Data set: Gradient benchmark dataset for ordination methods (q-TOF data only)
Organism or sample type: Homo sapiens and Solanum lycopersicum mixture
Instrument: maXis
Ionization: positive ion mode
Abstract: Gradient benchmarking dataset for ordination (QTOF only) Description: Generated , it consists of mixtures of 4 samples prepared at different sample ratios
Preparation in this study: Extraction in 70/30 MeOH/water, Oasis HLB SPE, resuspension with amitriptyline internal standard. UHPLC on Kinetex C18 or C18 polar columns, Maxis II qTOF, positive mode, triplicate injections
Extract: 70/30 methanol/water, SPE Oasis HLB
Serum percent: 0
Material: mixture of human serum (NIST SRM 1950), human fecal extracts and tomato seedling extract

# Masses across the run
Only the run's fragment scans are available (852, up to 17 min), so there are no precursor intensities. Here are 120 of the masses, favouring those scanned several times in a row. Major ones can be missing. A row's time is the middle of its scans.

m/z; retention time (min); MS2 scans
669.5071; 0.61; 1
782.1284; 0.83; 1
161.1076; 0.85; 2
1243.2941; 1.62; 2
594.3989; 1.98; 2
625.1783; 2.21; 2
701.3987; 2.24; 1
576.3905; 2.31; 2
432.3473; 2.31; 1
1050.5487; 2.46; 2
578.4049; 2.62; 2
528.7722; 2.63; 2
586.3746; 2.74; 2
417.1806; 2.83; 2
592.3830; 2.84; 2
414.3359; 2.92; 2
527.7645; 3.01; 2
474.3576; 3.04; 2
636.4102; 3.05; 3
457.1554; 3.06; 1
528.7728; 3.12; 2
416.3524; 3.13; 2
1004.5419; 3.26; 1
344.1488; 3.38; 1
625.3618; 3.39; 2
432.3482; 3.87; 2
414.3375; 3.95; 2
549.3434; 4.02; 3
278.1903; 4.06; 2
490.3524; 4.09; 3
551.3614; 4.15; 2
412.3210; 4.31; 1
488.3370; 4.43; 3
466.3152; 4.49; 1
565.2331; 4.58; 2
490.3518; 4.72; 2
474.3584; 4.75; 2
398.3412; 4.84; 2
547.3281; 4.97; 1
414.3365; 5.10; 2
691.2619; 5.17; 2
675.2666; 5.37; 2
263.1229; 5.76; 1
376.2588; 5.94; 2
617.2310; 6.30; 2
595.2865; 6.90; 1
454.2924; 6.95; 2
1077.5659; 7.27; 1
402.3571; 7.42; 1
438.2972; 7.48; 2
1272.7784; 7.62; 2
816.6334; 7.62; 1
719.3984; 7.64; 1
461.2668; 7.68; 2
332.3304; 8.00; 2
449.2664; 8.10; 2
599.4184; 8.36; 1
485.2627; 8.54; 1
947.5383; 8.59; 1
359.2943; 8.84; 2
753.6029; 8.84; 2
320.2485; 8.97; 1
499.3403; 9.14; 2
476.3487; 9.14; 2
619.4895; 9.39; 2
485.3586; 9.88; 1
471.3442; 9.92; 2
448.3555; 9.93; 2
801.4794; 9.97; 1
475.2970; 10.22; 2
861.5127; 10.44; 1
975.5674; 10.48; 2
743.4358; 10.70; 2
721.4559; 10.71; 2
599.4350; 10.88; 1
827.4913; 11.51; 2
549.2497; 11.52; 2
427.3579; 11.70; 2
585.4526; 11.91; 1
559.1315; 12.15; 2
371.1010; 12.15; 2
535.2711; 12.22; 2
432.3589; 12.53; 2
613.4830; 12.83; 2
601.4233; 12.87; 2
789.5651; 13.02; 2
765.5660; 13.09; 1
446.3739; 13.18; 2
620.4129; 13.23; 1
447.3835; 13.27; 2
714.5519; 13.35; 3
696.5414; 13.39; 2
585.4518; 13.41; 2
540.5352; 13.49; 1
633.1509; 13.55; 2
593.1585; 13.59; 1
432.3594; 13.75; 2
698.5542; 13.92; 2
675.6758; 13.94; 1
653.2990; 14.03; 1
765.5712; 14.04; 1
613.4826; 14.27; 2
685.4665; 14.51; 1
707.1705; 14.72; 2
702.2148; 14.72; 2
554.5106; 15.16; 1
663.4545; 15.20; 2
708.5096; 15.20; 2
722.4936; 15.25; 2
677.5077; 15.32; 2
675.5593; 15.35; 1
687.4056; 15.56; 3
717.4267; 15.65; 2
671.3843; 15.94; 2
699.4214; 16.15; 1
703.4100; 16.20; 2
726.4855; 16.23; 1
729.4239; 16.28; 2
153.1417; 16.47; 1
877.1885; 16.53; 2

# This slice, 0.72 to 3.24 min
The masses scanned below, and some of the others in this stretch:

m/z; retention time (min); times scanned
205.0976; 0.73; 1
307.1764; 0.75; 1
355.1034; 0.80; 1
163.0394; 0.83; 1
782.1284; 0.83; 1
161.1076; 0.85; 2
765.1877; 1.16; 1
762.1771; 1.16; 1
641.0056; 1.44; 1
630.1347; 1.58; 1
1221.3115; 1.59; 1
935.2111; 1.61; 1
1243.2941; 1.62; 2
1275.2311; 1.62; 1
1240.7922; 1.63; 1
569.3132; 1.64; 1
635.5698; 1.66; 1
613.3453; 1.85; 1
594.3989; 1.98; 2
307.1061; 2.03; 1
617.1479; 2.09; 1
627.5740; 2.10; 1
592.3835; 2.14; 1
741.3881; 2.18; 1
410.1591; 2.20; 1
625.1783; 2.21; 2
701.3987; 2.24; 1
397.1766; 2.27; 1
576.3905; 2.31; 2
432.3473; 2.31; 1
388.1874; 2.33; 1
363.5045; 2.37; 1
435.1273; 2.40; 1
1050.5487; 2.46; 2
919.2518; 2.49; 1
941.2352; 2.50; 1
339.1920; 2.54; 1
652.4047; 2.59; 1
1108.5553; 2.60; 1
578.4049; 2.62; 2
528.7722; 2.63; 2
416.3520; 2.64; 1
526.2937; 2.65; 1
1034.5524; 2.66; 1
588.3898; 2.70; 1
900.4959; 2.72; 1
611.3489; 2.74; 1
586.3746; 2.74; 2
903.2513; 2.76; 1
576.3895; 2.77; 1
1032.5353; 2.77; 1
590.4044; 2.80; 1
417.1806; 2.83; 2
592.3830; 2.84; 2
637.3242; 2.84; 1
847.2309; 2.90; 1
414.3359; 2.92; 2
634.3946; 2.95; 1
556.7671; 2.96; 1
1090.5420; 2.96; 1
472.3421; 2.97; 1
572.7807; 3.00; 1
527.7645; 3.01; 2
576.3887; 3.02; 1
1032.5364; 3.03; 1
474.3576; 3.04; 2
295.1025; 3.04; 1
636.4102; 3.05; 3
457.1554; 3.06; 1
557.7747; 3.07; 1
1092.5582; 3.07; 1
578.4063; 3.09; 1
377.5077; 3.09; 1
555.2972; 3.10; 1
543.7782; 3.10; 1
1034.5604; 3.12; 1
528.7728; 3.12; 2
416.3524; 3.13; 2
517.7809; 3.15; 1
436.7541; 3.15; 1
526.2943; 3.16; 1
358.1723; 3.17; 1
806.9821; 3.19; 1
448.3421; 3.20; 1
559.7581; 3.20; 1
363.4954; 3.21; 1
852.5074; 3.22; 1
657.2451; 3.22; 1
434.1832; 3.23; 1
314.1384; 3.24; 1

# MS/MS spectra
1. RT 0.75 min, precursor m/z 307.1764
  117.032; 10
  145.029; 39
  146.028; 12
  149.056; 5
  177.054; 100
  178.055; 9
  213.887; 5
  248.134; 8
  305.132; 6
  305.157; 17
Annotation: [M+H]+ of C15H22N4O3; a weak lead is Feruloyl agmatine, COc1cc(C=CC(=O)NCCCCNC(=N)N)ccc1O or something close to it. Estimated probability 0.70. Class: Cinnamic acids and derivatives. A better scan would help confirm this.
Structure candidates for C15H22N4O3 [M+H]+, most likely first:
  0.45 Feruloyl agmatine, COc1cc(C=CC(=O)NCCCCNC(=N)N)ccc1O
  0.03 COc1cc(C=CC(=O)NC(N)=NCCCCN)ccc1O
  0.52 other
Peak formulas, by exact mass:
  177.054: C10H9O3+

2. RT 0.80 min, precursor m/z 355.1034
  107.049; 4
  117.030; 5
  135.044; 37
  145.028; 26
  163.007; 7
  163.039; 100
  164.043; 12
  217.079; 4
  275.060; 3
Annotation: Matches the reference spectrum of Chlorogenic Acid. Formula C16H18O9, ion [M+H]+, structure O=C(C=Cc1ccc(O)c(O)c1)OC1CC(O)(C(=O)O)CC(O)C1O. The spectrum does not separate it from Cryptochlorogenic acid (O=C(C=Cc1ccc(O)c(O)c1)OC1C(O)CC(O)(C(=O)O)CC1O). Belongs to Organic oxygen compounds / Organooxygen compounds.
Peak formulas, by exact mass:
  107.049: C7H7O+
  135.044: C8H7O2+
  145.028: C9H5O2+
  163.039: C9H7O3+

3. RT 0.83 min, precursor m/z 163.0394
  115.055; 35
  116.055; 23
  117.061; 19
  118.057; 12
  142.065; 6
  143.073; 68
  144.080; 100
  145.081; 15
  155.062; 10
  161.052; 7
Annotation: No formula scored well. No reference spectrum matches.

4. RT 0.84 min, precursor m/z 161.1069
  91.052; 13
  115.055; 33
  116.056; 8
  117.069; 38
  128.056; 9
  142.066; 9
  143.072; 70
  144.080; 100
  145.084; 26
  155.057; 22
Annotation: Likely Tryptamine, NCCc1c[nH]c2ccccc12 (C10H12N2, [M+H]+). Estimated probability 0.83. Class: Indoles and derivatives.
Structure candidates for C10H12N2 [M+H]+, most likely first:
  0.83 Tryptamine, NCCc1c[nH]c2ccccc12
  0.17 other
Peak formulas, by exact mass:
  115.055: C9H7+ (CH6N2 lost)
  117.069: C9H9+ (CH4N2 lost)
  143.072: C10H9N+•
  144.080: C10H10N+ (NH3 lost)

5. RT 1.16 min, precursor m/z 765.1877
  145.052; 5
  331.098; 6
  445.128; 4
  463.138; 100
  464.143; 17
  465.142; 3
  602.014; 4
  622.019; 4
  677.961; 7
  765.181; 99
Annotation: [M+Na]+ of C32H38O20; probably quercetin 3-(2G-xylosylrutinoside), CC1OC(OCC2OC(Oc3c(-c4ccc(O)c(O)c4)oc4cc(O)cc(O)c4c3=O)C(OC3OCC(O)C(O)C3O)C(O)C2O)C(O)C(O)C1O or a near isomer. Estimated probability 0.84. Class: Flavonoids. A better scan would help confirm this.
Structure candidates for C32H38O20 [M+Na]+, most likely first:
  0.05 quercetin 3-(2G-xylosylrutinoside), CC1OC(OCC2OC(Oc3c(-c4ccc(O)c(O)c4)oc4cc(O)cc(O)c4c3=O)C(OC3OCC(O)C(O)C3O)C(O)C2O)C(O)C(O)C1O
  0.04 CC1OC(OCC2OC(Oc3c(-c4ccc(O)c(O)c4)oc4cc(O)cc(O)c4c3=O)C(OC3OCC(O)(CO)C3O)C(O)C2O)C(O)C(O)C1O
  0.03 Helicianeoide B, CC1OC(Oc2c(-c3ccc(O)c(O)c3)oc3cc(O)cc(O)c3c2=O)C(OC2OC(COC3OCC(O)C(O)C3O)C(O)C(O)C2O)C(O)C1O
  0.88 other
Peak formulas, by exact mass:
  331.098: C12H20NaO9+
  463.138: C26H23O8+
  765.181: C32H38NaO20+ (precursor)

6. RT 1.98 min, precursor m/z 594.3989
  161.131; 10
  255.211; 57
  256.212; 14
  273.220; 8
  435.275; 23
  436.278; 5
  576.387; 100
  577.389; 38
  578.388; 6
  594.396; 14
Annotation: Likely formula C33H55NO8 ([M+H]+, ion C33H56NO8+). Estimated probability 0.93. Class: Steroids and steroid derivatives.
Structure candidates for C33H55NO8 [M+H]+, most likely first:
  0.18 CC1CNC2(OC3CC4C5CCC6CC(OC7OC(CO)C(O)C(O)C7O)CCC6(C)C5CCC4(C)C3C2C)C(O)C1 (in silico)
  0.82 other
Peak formulas, by exact mass:
  255.211: C19H27+
  273.220: C19H29O+
  435.275: C25H39O6+
  576.387: C33H54NO7+ (H2O lost)
  594.396: C33H56NO8+ (precursor)

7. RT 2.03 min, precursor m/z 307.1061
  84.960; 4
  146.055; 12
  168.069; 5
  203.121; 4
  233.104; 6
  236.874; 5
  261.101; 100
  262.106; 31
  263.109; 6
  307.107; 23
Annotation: Neutral losses: CH2O2 to 261.101. Tentative formulas, best first: C12H20ClN2O5+ 0.08. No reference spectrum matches.

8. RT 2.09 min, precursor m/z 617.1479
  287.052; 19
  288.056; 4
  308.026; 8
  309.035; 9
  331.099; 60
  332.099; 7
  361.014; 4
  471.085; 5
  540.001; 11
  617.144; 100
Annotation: Likely formula C27H30O15 ([M+Na]+, ion C27H30NaO15+). Estimated probability 0.92. Class: Flavonoids.
Structure candidates for C27H30O15 [M+Na]+, most likely first:
  0.11 Veronicastroside, CC1OC(OC2C(Oc3cc(O)c4c(=O)cc(-c5ccc(O)c(O)c5)oc4c3)OC(CO)C(O)C2O)C(O)C(O)C1O
  0.06 Kaempferol-7-O-neohesperidoside, CC1OC(OC2C(Oc3cc(O)c4c(=O)c(O)c(-c5ccc(O)cc5)oc4c3)OC(CO)C(O)C2O)C(O)C(O)C1O
  0.05 Luteolin 7-rutinoside, CC1OC(OCC2OC(Oc3cc(O)c4c(=O)cc(-c5ccc(O)c(O)c5)oc4c3)C(O)C(O)C2O)C(O)C(O)C1O
  0.03 Cyanidin 3-O-rutinoside, CC1OC(OCC2OC(Oc3cc4c(O)cc(=O)cc-4oc3-c3ccc(O)c(O)c3)C(O)C(O)C2O)C(O)C(O)C1O
  0.75 other
Peak formulas, by exact mass:
  287.052: C13H12NaO6+
  309.035: C15H10NaO6+
  331.099: C12H20NaO9+
  617.144: C27H30NaO15+ (precursor)

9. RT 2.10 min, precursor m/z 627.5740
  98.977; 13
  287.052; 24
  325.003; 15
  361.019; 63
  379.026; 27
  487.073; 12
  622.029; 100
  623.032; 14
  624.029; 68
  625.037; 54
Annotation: No formula scored well. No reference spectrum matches.

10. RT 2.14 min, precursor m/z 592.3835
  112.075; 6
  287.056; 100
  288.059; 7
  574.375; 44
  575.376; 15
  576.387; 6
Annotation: Likely formula C33H53NO8 ([M+H]+, ion C33H54NO8+).

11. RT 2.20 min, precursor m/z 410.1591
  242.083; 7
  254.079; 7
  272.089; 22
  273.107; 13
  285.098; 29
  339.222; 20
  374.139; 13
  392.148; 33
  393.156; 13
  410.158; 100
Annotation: Composition C23H24NO6+; not identified further. A better scan would help confirm this.

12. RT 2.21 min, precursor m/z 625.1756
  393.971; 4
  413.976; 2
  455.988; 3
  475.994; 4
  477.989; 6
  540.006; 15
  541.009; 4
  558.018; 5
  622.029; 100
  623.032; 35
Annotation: Composition C28H33O16+; not identified further. Much of the strong signal is not assigned to this ion.

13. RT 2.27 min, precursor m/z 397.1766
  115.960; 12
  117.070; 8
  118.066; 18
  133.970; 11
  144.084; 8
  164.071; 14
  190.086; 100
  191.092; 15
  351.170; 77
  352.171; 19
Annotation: [M+H]+ of C22H24N2O5; a weak lead is Benazeprilat, O=C(O)CN1C(=O)C(NC(CCc2ccccc2)C(=O)O)CCc2ccccc21 or something close to it. A better scan would help confirm this. Estimated probability 0.52.
Peak formulas, by exact mass:
  117.070: C9H9+
  118.066: C8H8N+
  190.086: C11H12NO2+
  351.170: C21H23N2O3+ (CH2O2 lost)

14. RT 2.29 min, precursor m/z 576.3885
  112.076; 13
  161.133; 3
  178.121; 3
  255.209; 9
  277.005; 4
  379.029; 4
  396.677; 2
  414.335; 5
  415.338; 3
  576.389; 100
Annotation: Composition C33H54NO7+; not identified further. A better scan would help confirm this.

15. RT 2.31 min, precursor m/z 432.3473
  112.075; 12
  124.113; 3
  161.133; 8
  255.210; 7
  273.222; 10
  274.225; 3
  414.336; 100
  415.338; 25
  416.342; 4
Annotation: [M+H]+ of C27H45NO3; a weak lead is CC1CNC2C(C)C3C(CC4C5CCC6CC(O)CCC6(C)C5CCC43C)OC2(O)C1 or something close to it. Estimated probability 0.51. Class: Steroids and steroid derivatives.
Structure candidates for C27H45NO3 [M+H]+, most likely first:
  0.19 CC1CNC2C(C)C3C(CC4C5CCC6CC(O)CCC6(C)C5CCC43C)OC2(O)C1
  0.06 CC1CNC2(CC1O)OC1CC3C4CCC5CC(O)CCC5(C)C4CCC3(C)C1C2C
  0.03 Peimine, CC1CCC2N(C1)CC1C3CC4C(CC(O)C5CC(O)CCC54C)C3CCC1C2(C)O
  0.72 other
Peak formulas, by exact mass:
  112.075: C6H10NO+
  161.133: C12H17+
  255.210: C19H27+
  273.222: C19H29O+
  414.336: C27H44NO2+ (H2O lost)

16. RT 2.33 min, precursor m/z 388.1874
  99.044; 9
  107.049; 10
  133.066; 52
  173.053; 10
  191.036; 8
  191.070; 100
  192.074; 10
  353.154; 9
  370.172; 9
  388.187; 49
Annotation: Likely formula C20H25N3O5 ([M+H]+, ion C20H26N3O5+). Estimated probability 0.80.
Peak formulas, by exact mass:
  99.044: C5H7O2+
  107.049: C7H7O+
  191.070: C11H11O3+
  388.187: C20H26N3O5+ (precursor)

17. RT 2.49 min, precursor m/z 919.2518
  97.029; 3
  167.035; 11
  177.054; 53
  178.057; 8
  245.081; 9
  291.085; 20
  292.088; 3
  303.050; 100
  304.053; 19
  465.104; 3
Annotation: Composition C42H47O23+; not identified further. Estimated probability 1.00. Class: Flavonoids.
Peak formulas, by exact mass:
  177.054: C10H9O3+
  245.081: C14H13O4+
  291.085: C15H15O6+
  303.050: C15H11O7+

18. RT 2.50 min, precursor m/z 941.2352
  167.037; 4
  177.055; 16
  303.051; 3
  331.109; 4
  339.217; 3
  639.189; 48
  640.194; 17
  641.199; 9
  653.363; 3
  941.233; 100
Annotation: Likely formula C42H46O23 ([M+Na]+, ion C42H46NaO23+). Estimated probability 0.73.
Structure candidates for C42H46O23 [M+Na]+, most likely first:
  0.09 COc1cc(C=CC(=O)OCC2(O)COC(OC3C(Oc4c(-c5ccc(O)c(O)c5)oc5cc(O)cc(O)c5c4=O)OC(COC4OC(C)C(O)C(O)C4O)C(O)C3O)C2O)ccc1O
  0.04 CC1OC(OCC2OC(Oc3c(-c4ccc(O)c(O)c4)oc4cc(O)cc(O)c4c3=O)C(OC3OC(COC(=O)C=Cc4ccc(O)cc4)C(O)C(O)C3O)C(O)C2O)C(O)C(O)C1O
  0.87 other
Peak formulas, by exact mass:
  177.055: C10H9O3+
  303.051: C15H11O7+
  331.109: C23H16NaO+
  339.217: C19H31O5+
  941.233: C42H46NaO23+ (precursor)

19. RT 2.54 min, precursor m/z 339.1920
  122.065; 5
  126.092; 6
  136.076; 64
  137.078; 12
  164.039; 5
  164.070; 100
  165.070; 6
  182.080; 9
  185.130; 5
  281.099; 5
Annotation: Best ion formula, uncertain: C17H27N2O5+. This ion alone may not settle the call. Estimated probability 0.52.
Peak formulas, by exact mass:
  136.076: C8H10NO+
  164.070: C9H10NO2+
  165.070: C13H9+

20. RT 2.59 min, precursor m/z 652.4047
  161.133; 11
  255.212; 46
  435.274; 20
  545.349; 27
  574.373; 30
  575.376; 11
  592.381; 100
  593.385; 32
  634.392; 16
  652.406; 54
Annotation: Likely formula C35H57NO10 ([M+H]+, ion C35H58NO10+). Estimated probability 0.85.
Structure candidates for C35H57NO10 [M+H]+, most likely first:
  0.21 CC(=O)OC1CC(CO)CNC12OC1CC3C4CCC5CC(OC6OC(CO)C(O)C(O)C6O)CCC5(C)C4CCC3(C)C1C2C (in silico)
  0.79 other
Peak formulas, by exact mass:
  435.274: C25H39O6+
  545.349: C32H49O7+
  574.373: C33H52NO7+ (C2H6O3 lost)
  592.381: C33H54NO8+ (C2H4O2 lost)
  634.392: C35H56NO9+ (H2O lost)
  652.406: C35H58NO10+ (precursor)

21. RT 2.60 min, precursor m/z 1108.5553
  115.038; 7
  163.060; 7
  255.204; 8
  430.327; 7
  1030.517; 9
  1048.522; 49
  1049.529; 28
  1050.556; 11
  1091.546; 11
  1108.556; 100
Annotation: Best ion formula, uncertain: C52H86NO24+. This ion alone may not settle the call.

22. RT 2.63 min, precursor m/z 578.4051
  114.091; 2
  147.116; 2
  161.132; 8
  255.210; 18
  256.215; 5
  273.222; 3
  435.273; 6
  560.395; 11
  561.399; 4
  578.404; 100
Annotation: [M+H]+ of C33H55NO7; probably CC1CCC2(NC1)OC1CC3C4CCC5CC(OC6OC(CO)C(O)C(O)C6O)CCC5(C)C4CCC3(C)C1C2C or a near isomer. Estimated probability 0.71. Class: Steroids and steroid derivatives.
Peak formulas, by exact mass:
  114.091: C6H12NO+
  147.116: C11H15+
  161.132: C12H17+
  255.210: C19H27+
  435.273: C25H39O6+
  560.395: C33H54NO6+ (H2O lost)
  578.404: C33H56NO7+ (precursor)

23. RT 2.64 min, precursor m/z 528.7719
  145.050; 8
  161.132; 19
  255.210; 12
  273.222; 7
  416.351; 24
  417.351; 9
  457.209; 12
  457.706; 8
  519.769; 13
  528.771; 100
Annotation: Low-mass fragments fit 161.132 C12H17+. No formula scored well. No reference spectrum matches.

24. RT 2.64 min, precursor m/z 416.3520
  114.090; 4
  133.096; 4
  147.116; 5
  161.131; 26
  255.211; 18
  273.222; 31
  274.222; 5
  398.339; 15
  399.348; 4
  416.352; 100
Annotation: [M+H]+ of C27H45NO2; a weak lead is Tomatidine, CC1CCC2(NC1)OC1CC3C4CCC5CC(O)CCC5(C)C4CCC3(C)C1C2C or something close to it. Estimated probability 0.54. Class: Steroids and steroid derivatives. A better scan would help confirm this.
Structure candidates for C27H45NO2 [M+H]+, most likely first:
  0.30 Tomatidine, CC1CCC2(NC1)OC1CC3C4CCC5CC(O)CCC5(C)C4CCC3(C)C1C2C
  0.03 CC1=C(CCC(C)CN)OC2CC3C4CCC5CC(O)CCC5(C)C4CCC3(C)C12
  0.67 other
Peak formulas, by exact mass:
  147.116: C11H15+
  161.131: C12H17+
  255.211: C19H27+
  273.222: C19H29O+
  398.339: C27H44NO+ (H2O lost)
  399.348: C27H45NO+•
  416.352: C27H46NO2+ (precursor)

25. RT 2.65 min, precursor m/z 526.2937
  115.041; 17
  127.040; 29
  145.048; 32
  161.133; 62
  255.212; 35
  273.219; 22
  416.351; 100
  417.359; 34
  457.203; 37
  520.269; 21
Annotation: Low-mass fragments fit 161.133 C12H17+. No formula scored well. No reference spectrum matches.

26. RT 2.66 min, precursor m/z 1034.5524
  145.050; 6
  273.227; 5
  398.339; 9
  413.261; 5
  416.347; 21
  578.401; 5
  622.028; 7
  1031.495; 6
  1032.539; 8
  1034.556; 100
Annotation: [M+H]+ of C50H83NO21; a weak lead is CC1CCC2(NC1)OC1CC3C4CCC5CC(OC6OC(CO)C(OC7OC(CO)C(OC8OCC(O)C(O)C8O)C(O)C7OC7OC(CO)C(O)C(O)C7O)C(O)C6O)CCC5(C)C4CCC3(C)C1C2C or something close to it. Estimated probability 0.53. Class: Steroids and steroid derivatives.
Peak formulas, by exact mass:
  145.050: C6H9O4+
  1034.556: C50H84NO21+ (precursor)

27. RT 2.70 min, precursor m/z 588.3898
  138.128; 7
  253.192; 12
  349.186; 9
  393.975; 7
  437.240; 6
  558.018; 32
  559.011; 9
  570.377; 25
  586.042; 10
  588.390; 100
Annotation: Best ion formula, uncertain: C34H54NO7+.

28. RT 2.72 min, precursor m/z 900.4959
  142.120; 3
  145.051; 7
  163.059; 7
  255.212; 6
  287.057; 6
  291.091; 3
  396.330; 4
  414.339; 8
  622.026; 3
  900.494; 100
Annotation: Best ion formula, uncertain: C45H74NO17+. A better scan would help confirm this.

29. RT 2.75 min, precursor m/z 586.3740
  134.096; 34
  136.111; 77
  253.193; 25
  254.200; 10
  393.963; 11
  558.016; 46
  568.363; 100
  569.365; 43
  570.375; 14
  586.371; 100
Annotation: Likely formula C34H51NO7 ([M+H]+, ion C34H52NO7+).

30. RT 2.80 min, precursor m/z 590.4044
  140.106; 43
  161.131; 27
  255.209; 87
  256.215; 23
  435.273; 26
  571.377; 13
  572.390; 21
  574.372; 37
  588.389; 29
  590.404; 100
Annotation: Likely formula C34H55NO7 ([M+H]+, ion C34H56NO7+). Estimated probability 0.76.
Peak formulas, by exact mass:
  140.106: C8H14NO+
  161.131: C12H17+
  255.209: C19H27+
  435.273: C25H39O6+
  574.372: C33H52NO7+ (CH4 lost)
  590.404: C34H56NO7+ (precursor)

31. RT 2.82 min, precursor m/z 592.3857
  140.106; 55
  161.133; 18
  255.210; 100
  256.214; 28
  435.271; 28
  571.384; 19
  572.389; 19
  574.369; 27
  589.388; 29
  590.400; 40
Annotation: Likely formula C33H53NO8 ([M+H]+, ion C33H54NO8+). A better scan would help confirm this. Estimated probability 0.77.
Structure candidates for C33H53NO8 [M+H]+, most likely first:
  0.11 CC1CNC2(OC3CC4C5CCC6CC(OC7OC(CO)C(O)C(O)C7O)CCC6(C)C5CCC4(C)C3C2C)C(=O)C1 (in silico)
  0.89 other
Peak formulas, by exact mass:
  140.106: C8H14NO+
  161.133: C12H17+
  255.210: C19H27+
  435.271: C25H39O6+

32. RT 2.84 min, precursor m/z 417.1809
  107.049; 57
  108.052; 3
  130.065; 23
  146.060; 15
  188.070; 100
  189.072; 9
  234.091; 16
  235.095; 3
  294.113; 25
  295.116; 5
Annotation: Likely formula C25H24N2O4 ([M+H]+, ion C25H25N2O4+). Estimated probability 0.99.
Peak formulas, by exact mass:
  107.049: C7H7O+
  130.065: C9H8N+
  146.060: C9H8NO+
  188.070: C11H10NO2+
  234.091: C16H12NO+
  294.113: C18H16NO3+

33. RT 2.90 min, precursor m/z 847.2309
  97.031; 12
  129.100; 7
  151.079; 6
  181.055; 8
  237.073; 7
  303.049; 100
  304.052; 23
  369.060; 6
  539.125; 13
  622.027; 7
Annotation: Best ion formula, uncertain: C39H43O21+. Estimated probability 0.72.
Structure candidates for C39H42O21 [M+H]+, most likely first:
  0.22 CC1OC(OCC2OC(Oc3c(-c4ccc(O)c(O)c4)oc4cc(O)cc(O)c4c3=O)C(OC3OCC(O)(COC(=O)c4ccccc4)C3O)C(O)C2O)C(O)C(O)C1O
  0.78 other
Peak formulas, by exact mass:
  303.049: C15H11O7+
  369.060: C19H13O8+
  539.125: C20H27O17+

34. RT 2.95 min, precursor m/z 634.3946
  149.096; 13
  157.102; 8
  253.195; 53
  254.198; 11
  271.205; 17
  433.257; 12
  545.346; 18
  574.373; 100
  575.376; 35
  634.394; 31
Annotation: Likely formula C35H55NO9 ([M+H]+, ion C35H56NO9+). Estimated probability 0.97. Class: Steroids and steroid derivatives.
Structure candidates for C35H55NO9 [M+H]+, most likely first:
  0.19 CC(=O)OC1CC(C)CNC12OC1CC3C4CC=C5CC(OC6OC(CO)C(O)C(O)C6O)CCC5(C)C4CCC3(C)C1C2C (in silico)
  0.81 other
Peak formulas, by exact mass:
  149.096: C10H13O+
  157.102: C12H13+
  253.195: C19H25+
  271.205: C19H27O+
  433.257: C25H37O6+
  545.346: C32H49O7+ (C3H7NO2 lost)
  574.373: C33H52NO7+ (C2H4O2 lost)
  634.394: C35H56NO9+ (precursor)

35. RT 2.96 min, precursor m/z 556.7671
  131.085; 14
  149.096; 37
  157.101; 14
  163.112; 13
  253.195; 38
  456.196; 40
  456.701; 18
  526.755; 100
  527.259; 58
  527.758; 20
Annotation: Neutral losses: CH2O to 526.755. Low-mass fragments fit 163.112 C11H15O+, 157.101 C12H13+, 149.096 C10H13O+, 131.085 C10H11+. No formula scored well. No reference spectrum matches.

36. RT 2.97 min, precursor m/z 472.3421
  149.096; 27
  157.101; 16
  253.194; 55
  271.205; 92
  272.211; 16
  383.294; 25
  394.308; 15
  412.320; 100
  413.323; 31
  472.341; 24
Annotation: Composition C29H46NO4+; not identified further. Estimated probability 0.98. Class: Steroids and steroid derivatives.
Peak formulas, by exact mass:
  149.096: C10H13O+
  157.101: C12H13+
  253.194: C19H25+
  271.205: C19H27O+
  383.294: C26H39O2+ (C3H7NO2 lost)
  394.308: C27H40NO+ (C2H6O3 lost)
  412.320: C27H42NO2+ (C2H4O2 lost)
  472.341: C29H46NO4+ (precursor)

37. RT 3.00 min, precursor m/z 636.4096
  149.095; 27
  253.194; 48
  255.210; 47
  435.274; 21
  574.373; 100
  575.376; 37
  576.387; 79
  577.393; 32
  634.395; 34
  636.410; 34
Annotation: Best ion formula, uncertain: C35H58NO9+. Estimated probability 0.89. Class: Steroids and steroid derivatives.
Peak formulas, by exact mass:
  149.095: C10H13O+
  253.194: C19H25+
  255.210: C19H27+
  435.274: C25H39O6+
  574.373: C33H52NO7+ (C2H6O2 lost)
  576.387: C33H54NO7+ (C2H4O2 lost)
  636.410: C35H58NO9+ (precursor)

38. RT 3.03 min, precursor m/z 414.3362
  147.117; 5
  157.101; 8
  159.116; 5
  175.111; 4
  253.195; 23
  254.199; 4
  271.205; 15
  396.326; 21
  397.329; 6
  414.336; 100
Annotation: Level 2: Solasodine | C27H43NO2 | [M+H]+ | CC1CCC2(NC1)OC1CC3C4CC=C5CC(O)CCC5(C)C4CCC3(C)C1C2C. Compound class: Lipids and lipid-like molecules > Steroids and steroid derivatives.
Peak formulas, by exact mass:
  147.117: C11H15+
  157.101: C12H13+
  159.116: C12H15+
  175.111: C12H15O+
  253.195: C19H25+
  271.205: C19H27O+
  396.326: C27H42NO+ (H2O lost)
  414.336: C27H44NO2+ (precursor)

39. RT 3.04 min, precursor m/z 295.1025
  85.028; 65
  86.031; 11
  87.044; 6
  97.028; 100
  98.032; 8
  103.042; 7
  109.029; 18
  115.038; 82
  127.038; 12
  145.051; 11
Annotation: Composition C11H19O9+; not identified further. Estimated probability 1.00.
Structure candidates for C11H20O10 [M+H-H2O]+, most likely first:
  0.15 Vicianose, OC1COC(OCC2OC(O)C(O)C(O)C2O)C(O)C1O
  0.03 O=CC(O)C(O)C(O)COC1OC(CO)C(O)C(O)C1O
  0.82 other
Peak formulas, by exact mass:
  85.028: C4H5O2+
  87.044: C4H7O2+
  97.028: C5H5O2+
  109.029: C6H5O2+
  115.038: C5H7O3+
  127.038: C6H7O3+

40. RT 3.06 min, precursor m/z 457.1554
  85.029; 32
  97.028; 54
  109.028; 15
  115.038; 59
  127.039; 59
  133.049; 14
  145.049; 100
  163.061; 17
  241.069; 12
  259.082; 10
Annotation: Composition C17H29O14+; not identified further. Estimated probability 0.97. Class: Organooxygen compounds.
Peak formulas, by exact mass:
  85.029: C4H5O2+
  97.028: C5H5O2+
  109.028: C6H5O2+
  115.038: C5H7O3+
  127.039: C6H7O3+
  133.049: C5H9O4+
  145.049: C6H9O4+
  163.061: C6H11O5+

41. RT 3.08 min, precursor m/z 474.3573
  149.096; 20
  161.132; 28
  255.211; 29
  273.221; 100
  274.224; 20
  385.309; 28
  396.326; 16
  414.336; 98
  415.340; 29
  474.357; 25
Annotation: Composition C29H48NO4+; not identified further. Estimated probability 0.99. Class: Steroids and steroid derivatives.
Peak formulas, by exact mass:
  149.096: C10H13O+
  161.132: C12H17+
  255.211: C19H27+
  273.221: C19H29O+
  385.309: C26H41O2+ (C3H7NO2 lost)
  396.326: C27H42NO+ (C2H6O3 lost)
  414.336: C27H44NO2+ (C2H4O2 lost)
  474.357: C29H48NO4+ (precursor)

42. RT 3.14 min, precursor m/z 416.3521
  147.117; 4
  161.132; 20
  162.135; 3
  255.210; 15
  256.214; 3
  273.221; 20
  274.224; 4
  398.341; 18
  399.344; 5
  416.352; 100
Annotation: Level 3: C27H45NO2 | [M+H]+ | Tomatidine or isomer | CC1CCC2(NC1)OC1CC3C4CCC5CC(O)CCC5(C)C4CCC3(C)C1C2C. (Steroids and steroid derivatives).
Peak formulas, by exact mass:
  147.117: C11H15+
  161.132: C12H17+
  255.210: C19H27+
  273.221: C19H29O+
  398.341: C27H44NO+ (H2O lost)
  416.352: C27H46NO2+ (precursor)

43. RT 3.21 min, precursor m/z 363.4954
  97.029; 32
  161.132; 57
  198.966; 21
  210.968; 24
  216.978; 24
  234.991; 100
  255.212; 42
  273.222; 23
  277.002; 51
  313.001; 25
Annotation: Low-mass fragments fit 161.132 C12H17+. No formula scored well. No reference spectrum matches.

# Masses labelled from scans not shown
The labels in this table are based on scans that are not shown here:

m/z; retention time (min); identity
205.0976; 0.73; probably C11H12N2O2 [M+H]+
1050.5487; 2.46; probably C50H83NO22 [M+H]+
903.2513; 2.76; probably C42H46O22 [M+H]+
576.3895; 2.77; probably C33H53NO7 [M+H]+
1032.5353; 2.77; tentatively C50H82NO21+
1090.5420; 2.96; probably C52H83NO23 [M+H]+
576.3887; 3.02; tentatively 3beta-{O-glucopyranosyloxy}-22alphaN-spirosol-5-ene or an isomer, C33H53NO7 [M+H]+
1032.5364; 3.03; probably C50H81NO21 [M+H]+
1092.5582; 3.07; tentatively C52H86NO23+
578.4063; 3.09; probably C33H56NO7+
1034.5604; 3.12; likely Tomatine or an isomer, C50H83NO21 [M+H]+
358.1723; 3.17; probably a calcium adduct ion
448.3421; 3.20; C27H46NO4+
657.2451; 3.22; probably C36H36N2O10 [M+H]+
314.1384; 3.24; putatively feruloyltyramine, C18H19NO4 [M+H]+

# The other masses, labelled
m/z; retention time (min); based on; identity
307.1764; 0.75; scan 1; tentatively Feruloyl agmatine or an isomer, C15H22N4O3 [M+H]+
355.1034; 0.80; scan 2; putatively Chlorogenic Acid or an isomer, C16H18O9 [M+H]+
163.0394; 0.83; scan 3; unknown
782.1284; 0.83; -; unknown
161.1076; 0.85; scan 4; likely Tryptamine, C10H12N2 [M+H]+
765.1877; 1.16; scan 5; likely quercetin 3-(2G-xylosylrutinoside) or an isomer, C32H38O20 [M+Na]+
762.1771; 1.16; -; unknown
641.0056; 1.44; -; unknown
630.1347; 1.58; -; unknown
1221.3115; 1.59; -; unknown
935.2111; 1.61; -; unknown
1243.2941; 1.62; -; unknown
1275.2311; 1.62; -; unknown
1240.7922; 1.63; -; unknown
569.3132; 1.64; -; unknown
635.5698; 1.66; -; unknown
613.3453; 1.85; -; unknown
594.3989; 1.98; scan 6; probably C33H55NO8 [M+H]+
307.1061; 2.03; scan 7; unknown
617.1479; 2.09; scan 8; probably C27H30O15 [M+Na]+
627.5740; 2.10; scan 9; unknown
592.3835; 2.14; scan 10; probably C33H53NO8 [M+H]+
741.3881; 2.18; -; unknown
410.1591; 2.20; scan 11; probably C23H24NO6+
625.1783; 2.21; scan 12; probably C28H33O16+ (the spectrum may be mixed)
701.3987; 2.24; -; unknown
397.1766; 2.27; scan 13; tentatively Benazeprilat or an isomer, C22H24N2O5 [M+H]+
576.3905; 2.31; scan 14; probably C33H54NO7+
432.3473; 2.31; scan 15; tentatively CC1CNC2C(C)C3C(CC4C5CCC6CC(O)CCC6(C)C5CCC43C)OC2(O)C1 or an isomer, C27H45NO3 [M+H]+
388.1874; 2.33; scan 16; probably C20H25N3O5 [M+H]+
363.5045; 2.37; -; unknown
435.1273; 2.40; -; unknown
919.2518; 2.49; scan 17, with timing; probably [M+H]+ of the molecule that gives 941.2352 (C42H46O23)
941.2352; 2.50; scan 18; probably C42H46O23 [M+Na]+
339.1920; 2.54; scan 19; tentatively C17H27N2O5+
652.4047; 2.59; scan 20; probably C35H57NO10 [M+H]+
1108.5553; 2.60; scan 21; tentatively C52H86NO24+
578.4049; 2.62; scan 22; likely CC1CCC2(NC1)OC1CC3C4CCC5CC(OC6OC(CO)C(O)C(O)C6O)CCC5(C)C4CCC3(C)C1C2C or an isomer, C33H55NO7 [M+H]+
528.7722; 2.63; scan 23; unknown
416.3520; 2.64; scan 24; tentatively Tomatidine or an isomer, C27H45NO2 [M+H]+
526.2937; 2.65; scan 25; unknown
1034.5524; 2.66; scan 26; tentatively CC1CCC2(NC1)OC1CC3C4CCC5CC(OC6OC(CO)C(OC7OC(CO)C(OC8OCC(O)C(O)C8O)C(O)C7OC7OC(CO)C(O)C(O)C7O)C(O)C6O)CCC5(C)C4CCC3(C)C1C2C or an isomer, C50H83NO21 [M+H]+
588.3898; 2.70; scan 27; tentatively C34H54NO7+
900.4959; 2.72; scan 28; tentatively C45H74NO17+
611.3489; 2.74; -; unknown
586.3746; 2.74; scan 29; probably C34H51NO7 [M+H]+
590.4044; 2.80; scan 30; probably C34H55NO7 [M+H]+
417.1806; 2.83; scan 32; probably C25H24N2O4 [M+H]+
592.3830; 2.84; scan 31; probably C33H53NO8 [M+H]+
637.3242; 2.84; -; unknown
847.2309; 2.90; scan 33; tentatively C39H43O21+
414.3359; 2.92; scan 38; putatively Solasodine, C27H43NO2 [M+H]+
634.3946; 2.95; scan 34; probably C35H55NO9 [M+H]+
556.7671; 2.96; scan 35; unknown
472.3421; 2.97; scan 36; C29H46NO4+
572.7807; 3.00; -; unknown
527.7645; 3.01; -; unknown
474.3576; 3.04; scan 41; C29H48NO4+
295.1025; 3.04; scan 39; C11H19O9+
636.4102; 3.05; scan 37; tentatively C35H58NO9+
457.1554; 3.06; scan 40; C17H29O14+
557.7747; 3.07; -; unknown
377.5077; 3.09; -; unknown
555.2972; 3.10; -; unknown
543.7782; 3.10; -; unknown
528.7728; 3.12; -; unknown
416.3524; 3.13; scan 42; tentatively Tomatidine or an isomer, C27H45NO2 [M+H]+
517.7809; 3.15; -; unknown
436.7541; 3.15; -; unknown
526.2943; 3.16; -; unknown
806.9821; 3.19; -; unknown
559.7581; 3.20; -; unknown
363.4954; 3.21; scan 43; unknown
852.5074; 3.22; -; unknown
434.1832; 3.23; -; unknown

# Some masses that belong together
- At 2.50 min, 2 masses probably come from one molecule, C42H46O23: 941.2352 [M+Na]+ and 919.2518 [M+H]+.